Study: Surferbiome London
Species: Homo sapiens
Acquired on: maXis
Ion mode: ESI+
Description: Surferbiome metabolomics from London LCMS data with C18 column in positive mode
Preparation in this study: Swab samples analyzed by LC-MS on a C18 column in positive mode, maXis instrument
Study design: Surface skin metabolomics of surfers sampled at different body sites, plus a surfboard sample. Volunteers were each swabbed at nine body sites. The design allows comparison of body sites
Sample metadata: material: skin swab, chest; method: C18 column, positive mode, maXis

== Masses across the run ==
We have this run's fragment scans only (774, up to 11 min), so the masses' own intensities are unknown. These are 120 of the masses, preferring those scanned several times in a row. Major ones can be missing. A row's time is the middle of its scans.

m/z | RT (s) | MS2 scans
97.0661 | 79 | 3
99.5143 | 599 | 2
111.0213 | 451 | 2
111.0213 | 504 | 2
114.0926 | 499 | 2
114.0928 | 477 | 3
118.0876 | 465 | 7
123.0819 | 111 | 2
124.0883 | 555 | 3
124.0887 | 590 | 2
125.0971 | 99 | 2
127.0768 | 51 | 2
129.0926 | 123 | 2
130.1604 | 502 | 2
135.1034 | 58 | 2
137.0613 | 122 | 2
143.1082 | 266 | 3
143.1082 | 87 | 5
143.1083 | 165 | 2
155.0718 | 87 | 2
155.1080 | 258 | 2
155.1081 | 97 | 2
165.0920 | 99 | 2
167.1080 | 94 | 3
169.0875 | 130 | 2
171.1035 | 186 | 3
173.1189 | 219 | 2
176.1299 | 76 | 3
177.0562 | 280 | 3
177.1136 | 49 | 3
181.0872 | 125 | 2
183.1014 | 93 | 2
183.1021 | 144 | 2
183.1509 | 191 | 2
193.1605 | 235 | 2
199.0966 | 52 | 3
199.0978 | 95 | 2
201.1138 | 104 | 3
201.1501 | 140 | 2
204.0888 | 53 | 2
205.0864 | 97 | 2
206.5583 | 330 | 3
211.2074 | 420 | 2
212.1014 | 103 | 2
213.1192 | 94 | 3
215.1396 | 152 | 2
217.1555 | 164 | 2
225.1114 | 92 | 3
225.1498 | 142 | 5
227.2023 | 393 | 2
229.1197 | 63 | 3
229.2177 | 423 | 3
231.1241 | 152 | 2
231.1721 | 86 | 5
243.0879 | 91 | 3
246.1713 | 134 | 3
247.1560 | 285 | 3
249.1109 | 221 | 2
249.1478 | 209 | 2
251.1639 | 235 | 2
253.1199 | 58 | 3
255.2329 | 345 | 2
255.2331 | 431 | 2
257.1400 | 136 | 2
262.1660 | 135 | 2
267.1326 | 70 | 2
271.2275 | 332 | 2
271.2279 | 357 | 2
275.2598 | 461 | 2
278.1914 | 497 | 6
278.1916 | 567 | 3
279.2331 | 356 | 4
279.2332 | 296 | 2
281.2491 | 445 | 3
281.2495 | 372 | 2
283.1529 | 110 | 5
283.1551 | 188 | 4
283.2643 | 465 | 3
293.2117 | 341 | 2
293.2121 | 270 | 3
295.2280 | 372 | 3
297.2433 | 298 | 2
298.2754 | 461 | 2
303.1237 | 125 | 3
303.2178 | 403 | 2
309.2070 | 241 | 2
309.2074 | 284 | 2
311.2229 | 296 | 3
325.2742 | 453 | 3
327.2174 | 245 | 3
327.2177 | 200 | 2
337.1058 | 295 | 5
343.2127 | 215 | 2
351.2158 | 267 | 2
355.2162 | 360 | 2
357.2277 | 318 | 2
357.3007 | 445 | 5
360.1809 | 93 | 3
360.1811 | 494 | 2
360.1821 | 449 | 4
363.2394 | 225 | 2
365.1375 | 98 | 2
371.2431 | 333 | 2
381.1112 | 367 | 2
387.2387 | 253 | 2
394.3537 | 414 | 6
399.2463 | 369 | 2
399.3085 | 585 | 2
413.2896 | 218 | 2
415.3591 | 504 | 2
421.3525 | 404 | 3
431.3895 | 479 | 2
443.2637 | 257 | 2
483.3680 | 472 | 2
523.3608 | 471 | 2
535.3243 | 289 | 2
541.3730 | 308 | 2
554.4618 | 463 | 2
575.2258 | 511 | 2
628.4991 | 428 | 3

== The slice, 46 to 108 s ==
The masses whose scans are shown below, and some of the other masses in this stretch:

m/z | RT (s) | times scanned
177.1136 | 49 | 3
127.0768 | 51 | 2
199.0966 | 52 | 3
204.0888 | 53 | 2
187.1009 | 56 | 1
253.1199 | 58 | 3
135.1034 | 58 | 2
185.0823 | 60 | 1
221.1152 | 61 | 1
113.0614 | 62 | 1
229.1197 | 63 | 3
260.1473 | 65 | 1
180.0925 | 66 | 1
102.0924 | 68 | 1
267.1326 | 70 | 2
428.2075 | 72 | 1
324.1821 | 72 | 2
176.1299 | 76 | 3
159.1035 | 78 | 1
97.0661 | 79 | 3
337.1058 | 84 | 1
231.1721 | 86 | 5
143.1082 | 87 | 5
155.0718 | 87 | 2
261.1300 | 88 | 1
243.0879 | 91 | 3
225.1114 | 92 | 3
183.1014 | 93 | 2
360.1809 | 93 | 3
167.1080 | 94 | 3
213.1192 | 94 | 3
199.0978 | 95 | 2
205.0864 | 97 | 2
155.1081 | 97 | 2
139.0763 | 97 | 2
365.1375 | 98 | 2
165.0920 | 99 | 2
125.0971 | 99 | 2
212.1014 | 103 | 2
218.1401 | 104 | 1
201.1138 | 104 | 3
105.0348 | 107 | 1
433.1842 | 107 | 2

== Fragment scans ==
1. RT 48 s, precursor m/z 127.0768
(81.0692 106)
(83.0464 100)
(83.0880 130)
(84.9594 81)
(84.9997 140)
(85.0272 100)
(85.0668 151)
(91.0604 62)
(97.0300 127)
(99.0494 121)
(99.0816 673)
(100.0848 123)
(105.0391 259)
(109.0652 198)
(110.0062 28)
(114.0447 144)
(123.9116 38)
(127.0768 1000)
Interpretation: Mass differences fit H2O to 109.0652, CO to 99.0816, C2H2O to 85.0668. Fragments with one fitting formula: 109.0652 C7H9O+. No formula scored well. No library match.

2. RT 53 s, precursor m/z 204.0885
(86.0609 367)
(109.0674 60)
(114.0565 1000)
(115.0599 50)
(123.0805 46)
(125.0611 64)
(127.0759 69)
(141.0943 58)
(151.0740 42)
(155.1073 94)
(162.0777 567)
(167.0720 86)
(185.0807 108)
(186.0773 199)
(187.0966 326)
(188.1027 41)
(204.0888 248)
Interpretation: Mass differences fit H2O to 186.0773, C2H2O to 162.0777. No formula scored well. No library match.

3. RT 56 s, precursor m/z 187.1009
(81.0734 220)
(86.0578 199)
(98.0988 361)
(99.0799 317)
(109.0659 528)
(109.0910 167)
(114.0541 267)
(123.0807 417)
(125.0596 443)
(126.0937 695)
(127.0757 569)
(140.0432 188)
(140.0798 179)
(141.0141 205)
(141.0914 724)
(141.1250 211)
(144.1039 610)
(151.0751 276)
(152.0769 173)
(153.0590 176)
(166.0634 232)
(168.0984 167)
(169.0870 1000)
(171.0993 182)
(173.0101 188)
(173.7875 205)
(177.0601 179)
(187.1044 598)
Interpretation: No formula scored well. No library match.

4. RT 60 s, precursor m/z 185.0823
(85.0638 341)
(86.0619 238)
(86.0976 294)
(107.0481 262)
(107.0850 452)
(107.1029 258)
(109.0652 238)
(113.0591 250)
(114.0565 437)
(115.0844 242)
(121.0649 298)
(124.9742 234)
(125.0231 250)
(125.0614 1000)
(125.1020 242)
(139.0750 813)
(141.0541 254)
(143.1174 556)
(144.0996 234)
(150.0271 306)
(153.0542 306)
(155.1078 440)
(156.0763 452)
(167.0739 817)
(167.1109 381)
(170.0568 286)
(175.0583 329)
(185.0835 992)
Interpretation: Mass differences fit CH4O to 153.0542, CH2O2 to 139.0750, C2H4O2 to 125.0614, CH2O2 + H2O to 121.0649. Fragments with one fitting formula: 125.0231 C6H5O3+, 121.0649 C8H9O+, 109.0652 C7H9O+, 107.0850 C8H11+. No formula scored well. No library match.

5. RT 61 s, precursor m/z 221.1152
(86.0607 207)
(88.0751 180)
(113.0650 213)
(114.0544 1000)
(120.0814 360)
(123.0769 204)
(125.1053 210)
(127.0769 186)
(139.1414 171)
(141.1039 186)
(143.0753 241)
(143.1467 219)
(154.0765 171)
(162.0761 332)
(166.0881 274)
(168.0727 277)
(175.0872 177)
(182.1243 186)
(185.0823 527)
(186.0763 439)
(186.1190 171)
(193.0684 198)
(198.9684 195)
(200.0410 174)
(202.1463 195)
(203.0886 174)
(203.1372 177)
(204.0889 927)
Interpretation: Mass differences fit H2O + NH3 to 186.0763. Fragments with one fitting formula: 88.0751 C4H10NO+. No formula scored well. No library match.

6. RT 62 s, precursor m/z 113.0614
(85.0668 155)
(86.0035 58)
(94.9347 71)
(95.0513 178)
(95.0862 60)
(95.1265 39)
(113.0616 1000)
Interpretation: Mass differences fit H2O to 95.0513, CO to 85.0668. No formula scored well. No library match.

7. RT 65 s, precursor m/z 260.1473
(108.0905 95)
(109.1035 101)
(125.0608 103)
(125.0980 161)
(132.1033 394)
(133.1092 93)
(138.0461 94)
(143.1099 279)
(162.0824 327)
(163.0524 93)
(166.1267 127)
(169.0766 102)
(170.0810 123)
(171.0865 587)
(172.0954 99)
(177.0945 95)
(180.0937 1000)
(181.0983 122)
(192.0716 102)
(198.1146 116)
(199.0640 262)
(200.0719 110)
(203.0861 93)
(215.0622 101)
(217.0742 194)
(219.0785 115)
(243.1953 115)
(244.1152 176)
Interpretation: Fragments with one fitting formula: 171.0865 C6H11N4O2+, 170.0810 C8H12NO3+. No formula scored well. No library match.

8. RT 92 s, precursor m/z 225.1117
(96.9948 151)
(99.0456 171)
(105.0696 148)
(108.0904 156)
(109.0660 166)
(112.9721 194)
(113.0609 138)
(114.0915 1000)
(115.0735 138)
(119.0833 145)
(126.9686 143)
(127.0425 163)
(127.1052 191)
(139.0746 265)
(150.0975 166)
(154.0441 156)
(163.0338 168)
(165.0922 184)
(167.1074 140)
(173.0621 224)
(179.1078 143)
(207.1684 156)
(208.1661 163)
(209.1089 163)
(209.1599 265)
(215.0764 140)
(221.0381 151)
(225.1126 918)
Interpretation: Ion formula probably C12H17O4+. This scan alone may not settle the call. Much of the strong signal is not assigned to this ion.

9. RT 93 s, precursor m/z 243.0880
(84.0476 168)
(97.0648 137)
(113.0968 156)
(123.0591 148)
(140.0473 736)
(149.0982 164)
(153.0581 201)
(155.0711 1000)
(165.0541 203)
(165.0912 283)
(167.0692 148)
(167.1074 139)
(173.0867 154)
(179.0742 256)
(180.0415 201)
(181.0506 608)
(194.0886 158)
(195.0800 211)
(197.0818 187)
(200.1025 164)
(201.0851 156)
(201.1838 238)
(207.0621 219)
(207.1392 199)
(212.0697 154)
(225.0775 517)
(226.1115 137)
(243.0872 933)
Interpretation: Mass differences fit H2O to 225.0775, CH2O2 to 197.0818. Fragments with one fitting formula: 165.0912 C10H13O2+, 97.0648 C6H9O+. No formula scored well. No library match.

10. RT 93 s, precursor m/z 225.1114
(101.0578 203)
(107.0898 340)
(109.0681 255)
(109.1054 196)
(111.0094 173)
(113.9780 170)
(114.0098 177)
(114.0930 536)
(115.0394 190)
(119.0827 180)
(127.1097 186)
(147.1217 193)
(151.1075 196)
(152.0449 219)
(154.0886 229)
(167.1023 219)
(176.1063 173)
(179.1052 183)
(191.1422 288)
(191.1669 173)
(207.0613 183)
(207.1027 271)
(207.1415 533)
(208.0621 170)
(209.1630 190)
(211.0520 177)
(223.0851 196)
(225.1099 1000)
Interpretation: Ion formula probably C12H17O4+. This scan alone may not settle the call. Much of the strong signal is not assigned to this ion.

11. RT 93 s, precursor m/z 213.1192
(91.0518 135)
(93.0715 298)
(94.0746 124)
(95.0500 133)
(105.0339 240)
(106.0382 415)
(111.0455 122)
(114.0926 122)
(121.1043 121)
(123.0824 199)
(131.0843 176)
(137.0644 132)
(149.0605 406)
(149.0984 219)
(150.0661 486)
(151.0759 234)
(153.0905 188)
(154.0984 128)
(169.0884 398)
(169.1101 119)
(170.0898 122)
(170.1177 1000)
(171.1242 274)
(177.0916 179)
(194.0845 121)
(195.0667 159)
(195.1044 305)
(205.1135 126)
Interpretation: No formula scored well. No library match.

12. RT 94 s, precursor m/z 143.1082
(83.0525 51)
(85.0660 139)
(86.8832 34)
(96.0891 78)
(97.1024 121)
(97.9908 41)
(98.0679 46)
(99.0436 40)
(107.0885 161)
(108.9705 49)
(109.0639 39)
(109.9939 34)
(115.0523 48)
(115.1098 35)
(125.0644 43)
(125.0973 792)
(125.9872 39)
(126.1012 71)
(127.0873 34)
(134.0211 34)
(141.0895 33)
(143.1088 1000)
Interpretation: Mass differences fit H2O to 125.0973, CH2O2 to 97.1024. No formula scored well. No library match.

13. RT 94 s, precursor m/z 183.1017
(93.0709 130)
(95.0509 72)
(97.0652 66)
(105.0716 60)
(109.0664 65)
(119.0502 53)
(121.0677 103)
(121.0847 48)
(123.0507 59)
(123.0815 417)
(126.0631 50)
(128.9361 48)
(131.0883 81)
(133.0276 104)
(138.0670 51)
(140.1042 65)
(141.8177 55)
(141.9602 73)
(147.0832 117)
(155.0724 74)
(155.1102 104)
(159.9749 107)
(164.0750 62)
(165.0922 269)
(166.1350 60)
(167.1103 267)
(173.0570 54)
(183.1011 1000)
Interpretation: The ion is C10H15O3+. May be an in-source fragment.

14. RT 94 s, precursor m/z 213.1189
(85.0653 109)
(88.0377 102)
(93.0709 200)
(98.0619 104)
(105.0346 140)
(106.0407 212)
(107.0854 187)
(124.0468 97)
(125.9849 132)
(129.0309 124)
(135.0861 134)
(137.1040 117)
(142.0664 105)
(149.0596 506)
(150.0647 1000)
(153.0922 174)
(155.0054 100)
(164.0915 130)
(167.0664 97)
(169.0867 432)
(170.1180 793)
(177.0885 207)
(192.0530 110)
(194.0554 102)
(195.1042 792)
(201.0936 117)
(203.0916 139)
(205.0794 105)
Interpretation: No formula scored well. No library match.

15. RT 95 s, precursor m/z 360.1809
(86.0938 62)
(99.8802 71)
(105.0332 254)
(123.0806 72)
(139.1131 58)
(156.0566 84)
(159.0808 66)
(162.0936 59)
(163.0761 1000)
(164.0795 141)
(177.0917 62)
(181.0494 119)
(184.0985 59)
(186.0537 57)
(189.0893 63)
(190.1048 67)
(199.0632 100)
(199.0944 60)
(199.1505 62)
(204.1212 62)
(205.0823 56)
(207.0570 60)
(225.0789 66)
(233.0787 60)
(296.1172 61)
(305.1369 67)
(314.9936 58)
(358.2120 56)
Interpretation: Ion formula probably C20H26NO5+.

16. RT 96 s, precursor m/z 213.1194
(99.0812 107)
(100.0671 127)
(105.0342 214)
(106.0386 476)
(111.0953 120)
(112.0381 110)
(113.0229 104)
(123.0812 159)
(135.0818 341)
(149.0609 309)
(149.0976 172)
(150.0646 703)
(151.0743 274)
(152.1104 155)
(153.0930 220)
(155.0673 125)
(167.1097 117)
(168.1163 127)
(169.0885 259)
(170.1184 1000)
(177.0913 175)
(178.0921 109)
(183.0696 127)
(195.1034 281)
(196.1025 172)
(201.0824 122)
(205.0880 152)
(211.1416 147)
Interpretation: No formula scored well. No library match.

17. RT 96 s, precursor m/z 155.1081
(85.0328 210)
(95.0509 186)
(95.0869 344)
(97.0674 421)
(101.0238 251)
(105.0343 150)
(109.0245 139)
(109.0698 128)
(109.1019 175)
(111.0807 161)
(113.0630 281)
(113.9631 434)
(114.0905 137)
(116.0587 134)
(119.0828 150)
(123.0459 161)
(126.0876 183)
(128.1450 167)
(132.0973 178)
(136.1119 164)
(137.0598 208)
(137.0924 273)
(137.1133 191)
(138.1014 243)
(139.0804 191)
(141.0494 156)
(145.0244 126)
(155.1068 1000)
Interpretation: Mass differences fit CH2O2 to 109.1019, C2H4O2 to 95.0869. Fragments with one fitting formula: 111.0807 C7H11O+. No formula scored well. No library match.

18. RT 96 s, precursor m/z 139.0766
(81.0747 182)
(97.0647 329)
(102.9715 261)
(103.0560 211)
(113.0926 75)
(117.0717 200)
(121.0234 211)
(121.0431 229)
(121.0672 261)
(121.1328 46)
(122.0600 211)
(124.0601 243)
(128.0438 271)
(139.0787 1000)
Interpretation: Mass differences fit 2 H2O to 103.0560, C2H2O to 97.0647. Fragments with one fitting formula: 97.0647 C6H9O+. No formula scored well. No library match.

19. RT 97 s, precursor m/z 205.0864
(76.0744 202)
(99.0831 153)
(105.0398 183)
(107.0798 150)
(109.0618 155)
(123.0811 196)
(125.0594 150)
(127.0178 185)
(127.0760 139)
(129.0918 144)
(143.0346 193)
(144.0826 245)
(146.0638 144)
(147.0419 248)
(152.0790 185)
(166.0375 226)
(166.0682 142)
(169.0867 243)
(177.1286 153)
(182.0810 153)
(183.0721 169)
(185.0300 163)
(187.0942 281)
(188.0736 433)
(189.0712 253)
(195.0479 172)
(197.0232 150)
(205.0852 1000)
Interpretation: Fragments with one fitting formula: 125.0594 C7H9O2+. No formula scored well. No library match.

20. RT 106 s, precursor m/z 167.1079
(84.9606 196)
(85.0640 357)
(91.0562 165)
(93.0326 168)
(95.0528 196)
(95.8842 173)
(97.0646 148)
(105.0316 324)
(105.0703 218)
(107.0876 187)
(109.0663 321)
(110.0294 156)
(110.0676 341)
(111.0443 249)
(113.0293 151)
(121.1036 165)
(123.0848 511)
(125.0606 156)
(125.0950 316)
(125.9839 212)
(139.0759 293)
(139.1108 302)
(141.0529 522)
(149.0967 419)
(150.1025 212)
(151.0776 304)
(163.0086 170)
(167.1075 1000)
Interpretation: Ion formula probably C10H15O2+. This scan alone may not settle the call. Much of the strong signal is not assigned to this ion.

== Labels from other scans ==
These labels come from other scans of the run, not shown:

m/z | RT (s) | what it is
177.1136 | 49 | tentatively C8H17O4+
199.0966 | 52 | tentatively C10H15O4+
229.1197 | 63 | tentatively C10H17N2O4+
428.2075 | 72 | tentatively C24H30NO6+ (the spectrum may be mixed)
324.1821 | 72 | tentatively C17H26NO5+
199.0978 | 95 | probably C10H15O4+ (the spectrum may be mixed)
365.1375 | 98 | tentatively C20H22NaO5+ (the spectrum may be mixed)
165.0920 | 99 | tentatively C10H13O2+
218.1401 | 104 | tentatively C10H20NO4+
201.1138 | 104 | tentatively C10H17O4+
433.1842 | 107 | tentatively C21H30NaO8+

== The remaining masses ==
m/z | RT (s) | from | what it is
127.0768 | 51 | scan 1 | unassigned
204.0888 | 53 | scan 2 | unassigned
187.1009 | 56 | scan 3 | unassigned
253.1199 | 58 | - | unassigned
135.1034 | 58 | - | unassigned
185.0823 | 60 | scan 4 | unassigned
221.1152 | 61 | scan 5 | unassigned
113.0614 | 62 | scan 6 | unassigned
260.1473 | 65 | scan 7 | unassigned
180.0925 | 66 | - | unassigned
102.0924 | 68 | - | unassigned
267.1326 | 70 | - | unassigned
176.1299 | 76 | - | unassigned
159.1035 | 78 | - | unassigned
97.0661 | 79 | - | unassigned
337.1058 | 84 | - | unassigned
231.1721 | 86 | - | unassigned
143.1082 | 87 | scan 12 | unassigned
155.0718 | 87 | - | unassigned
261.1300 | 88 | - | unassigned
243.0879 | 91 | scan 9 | unassigned
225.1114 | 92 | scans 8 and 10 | tentatively C12H17O4+ (the spectrum may be mixed)
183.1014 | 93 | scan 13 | probably C10H15O3+
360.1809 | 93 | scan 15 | tentatively C20H26NO5+
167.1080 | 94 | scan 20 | tentatively C10H15O2+ (the spectrum may be mixed)
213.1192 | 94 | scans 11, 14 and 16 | unassigned
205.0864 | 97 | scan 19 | unassigned
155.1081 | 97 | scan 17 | unassigned
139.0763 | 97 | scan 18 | unassigned
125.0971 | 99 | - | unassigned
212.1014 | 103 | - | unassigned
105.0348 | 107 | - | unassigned